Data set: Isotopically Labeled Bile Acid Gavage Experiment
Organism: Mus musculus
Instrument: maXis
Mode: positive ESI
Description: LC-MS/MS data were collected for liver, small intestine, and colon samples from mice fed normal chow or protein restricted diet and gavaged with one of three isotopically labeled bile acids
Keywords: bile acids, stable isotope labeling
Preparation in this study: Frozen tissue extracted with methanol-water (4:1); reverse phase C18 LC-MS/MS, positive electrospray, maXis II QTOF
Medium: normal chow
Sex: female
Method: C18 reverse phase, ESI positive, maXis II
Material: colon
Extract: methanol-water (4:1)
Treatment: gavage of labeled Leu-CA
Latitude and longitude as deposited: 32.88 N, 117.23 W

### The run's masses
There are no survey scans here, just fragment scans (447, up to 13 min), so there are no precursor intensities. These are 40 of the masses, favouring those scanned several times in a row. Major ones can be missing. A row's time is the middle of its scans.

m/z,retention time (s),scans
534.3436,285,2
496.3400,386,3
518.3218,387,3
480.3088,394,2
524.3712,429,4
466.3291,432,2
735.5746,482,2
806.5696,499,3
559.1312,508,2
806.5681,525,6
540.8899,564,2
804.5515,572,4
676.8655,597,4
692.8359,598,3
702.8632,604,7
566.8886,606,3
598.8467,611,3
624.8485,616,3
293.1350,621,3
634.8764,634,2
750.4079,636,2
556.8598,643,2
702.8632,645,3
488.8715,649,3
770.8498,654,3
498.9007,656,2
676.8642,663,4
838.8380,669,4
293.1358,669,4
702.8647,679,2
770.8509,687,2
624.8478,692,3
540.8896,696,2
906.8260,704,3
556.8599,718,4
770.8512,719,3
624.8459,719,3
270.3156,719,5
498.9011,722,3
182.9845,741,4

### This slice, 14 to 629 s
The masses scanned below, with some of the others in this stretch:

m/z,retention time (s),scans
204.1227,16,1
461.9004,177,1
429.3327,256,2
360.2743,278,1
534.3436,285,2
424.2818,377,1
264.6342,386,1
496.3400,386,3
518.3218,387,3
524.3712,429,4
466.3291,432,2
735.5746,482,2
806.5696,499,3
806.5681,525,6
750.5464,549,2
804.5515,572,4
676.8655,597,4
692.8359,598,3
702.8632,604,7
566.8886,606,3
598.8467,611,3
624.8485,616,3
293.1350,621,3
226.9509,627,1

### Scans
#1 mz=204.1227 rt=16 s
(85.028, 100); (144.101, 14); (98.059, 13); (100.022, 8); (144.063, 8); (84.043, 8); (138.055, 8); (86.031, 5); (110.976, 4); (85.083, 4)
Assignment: Ion formula C9H18NO4+; adduct and structure open. A better scan would help confirm this. Confidence 0.95.
Annotated peaks:
144.101 C7H14NO2+ (loss of C2H4O2)
138.055 C7H8NO2+
98.059 C5H8NO+
85.028 C4H5O2+

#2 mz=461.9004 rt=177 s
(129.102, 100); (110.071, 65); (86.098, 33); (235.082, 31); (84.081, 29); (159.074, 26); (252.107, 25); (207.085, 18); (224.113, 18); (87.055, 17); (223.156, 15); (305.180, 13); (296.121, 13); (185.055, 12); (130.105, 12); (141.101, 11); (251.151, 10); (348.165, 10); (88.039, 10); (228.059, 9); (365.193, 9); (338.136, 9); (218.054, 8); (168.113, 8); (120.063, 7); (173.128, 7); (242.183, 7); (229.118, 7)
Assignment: Small ions: 173.128 C8H17N2O2+, 129.102 C6H13N2O+, 110.071 C5H8N3+, 88.039 C3H6NO2+, 87.055 C3H7N2O+, 84.081 C5H10N+. Often a marker: 110.071 (histidine immonium), 84.081 (lysine or pipecolate immonium); isomers are possible. No formula scored well. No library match.

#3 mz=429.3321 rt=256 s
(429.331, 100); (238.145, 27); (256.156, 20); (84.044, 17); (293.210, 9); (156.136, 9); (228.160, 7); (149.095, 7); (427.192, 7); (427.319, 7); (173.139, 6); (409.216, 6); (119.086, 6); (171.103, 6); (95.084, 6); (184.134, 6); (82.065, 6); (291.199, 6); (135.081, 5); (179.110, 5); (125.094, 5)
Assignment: Small ions: 173.139 C7H17N4O+, 84.044 C4H6NO+, 82.065 C5H8N+. Often a marker: 84.044 (glutamate or glutamine fragment); isomers are possible. No formula scored well. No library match.

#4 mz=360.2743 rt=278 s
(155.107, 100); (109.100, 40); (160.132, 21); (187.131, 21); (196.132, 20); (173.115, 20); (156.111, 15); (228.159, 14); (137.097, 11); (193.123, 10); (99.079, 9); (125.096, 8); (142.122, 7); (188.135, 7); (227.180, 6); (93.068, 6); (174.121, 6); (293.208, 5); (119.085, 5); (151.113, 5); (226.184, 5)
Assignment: Small ions: 155.107 C9H15O2+, 142.122 C8H16NO+, 125.096 C8H13O+, 109.100 C8H13+. Formula candidates: C19H38NO5+, score 0.46. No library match.

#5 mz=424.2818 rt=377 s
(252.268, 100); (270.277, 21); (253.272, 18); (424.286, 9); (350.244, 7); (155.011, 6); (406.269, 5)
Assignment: Ion C20H43NO6P+, likely [M+H]+ of C20H42NO6P; structure open. Confidence 0.89. Likely class: Glycerophospholipids.
Annotated peaks:
424.286 precursor
350.244 C17H37NO4P+ (loss of C3H6O2)
270.277 C17H36NO+
252.268 C17H34N+

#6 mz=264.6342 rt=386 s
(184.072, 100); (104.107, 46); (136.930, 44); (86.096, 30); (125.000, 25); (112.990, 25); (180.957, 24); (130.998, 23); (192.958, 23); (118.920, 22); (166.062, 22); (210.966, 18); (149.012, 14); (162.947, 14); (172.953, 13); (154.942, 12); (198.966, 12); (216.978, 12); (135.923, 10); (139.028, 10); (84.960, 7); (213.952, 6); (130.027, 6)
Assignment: No formula scored well. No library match.

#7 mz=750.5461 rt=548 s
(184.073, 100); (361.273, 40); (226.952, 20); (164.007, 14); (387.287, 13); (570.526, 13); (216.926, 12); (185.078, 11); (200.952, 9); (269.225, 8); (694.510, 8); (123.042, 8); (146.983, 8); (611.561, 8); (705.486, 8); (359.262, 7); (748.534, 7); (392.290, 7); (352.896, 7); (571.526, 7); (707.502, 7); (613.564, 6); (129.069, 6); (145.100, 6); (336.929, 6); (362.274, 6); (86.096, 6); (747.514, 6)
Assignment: Likely the lipid PE O-38:6 (C43H76NO7P, [M+H]+). A better scan would help confirm this. Confidence 0.76.
Annotated peaks:
392.290 C20H43NO4P+
387.287 C25H39O3+
361.273 C23H37O3+
269.225 C20H29+
184.073 C5H15NO4P+
146.983 C4H4O4P+
145.100 C11H13+
129.069 C10H9+
86.096 C5H12N+

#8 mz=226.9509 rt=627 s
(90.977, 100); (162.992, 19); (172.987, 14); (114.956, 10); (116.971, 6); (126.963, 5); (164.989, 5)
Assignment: Likely salt cluster ion. Confidence 0.95.

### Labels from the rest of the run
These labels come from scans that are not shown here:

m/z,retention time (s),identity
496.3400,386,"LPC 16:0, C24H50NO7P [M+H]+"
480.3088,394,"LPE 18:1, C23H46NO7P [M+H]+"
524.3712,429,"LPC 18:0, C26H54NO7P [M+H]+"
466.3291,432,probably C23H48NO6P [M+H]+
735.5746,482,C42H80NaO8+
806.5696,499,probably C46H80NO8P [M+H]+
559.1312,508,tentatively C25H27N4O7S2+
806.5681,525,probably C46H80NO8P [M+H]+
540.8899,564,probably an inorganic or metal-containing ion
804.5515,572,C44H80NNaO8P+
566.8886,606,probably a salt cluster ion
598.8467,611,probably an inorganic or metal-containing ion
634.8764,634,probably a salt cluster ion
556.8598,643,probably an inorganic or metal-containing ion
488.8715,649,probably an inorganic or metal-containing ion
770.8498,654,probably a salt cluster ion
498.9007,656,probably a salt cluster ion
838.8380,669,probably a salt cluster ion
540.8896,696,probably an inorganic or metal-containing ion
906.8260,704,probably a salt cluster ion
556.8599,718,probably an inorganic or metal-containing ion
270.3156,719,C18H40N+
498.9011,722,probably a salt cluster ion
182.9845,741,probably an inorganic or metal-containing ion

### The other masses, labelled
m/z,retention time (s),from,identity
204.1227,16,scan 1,probably C9H18NO4+
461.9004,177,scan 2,no label
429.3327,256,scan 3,no label
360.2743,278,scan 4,no label
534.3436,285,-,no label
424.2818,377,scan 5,probably C20H42NO6P [M+H]+
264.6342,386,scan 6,no label
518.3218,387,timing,probably [M+Na]+ of the molecule that gives 496.3400 (LPC 16:0)
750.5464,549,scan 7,"likely PE O-38:6, C43H76NO7P [M+H]+"
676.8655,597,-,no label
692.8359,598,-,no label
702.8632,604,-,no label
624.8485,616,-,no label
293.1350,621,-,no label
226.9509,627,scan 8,probably a salt cluster ion
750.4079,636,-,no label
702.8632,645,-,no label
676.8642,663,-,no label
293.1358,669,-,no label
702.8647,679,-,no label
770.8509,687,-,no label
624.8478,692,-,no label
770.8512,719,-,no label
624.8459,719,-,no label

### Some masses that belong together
- At 386 s, 2 masses probably come from one molecule, LPC 16:0 (C24H50NO7P): 496.3400 [M+H]+ and 518.3218 [M+Na]+.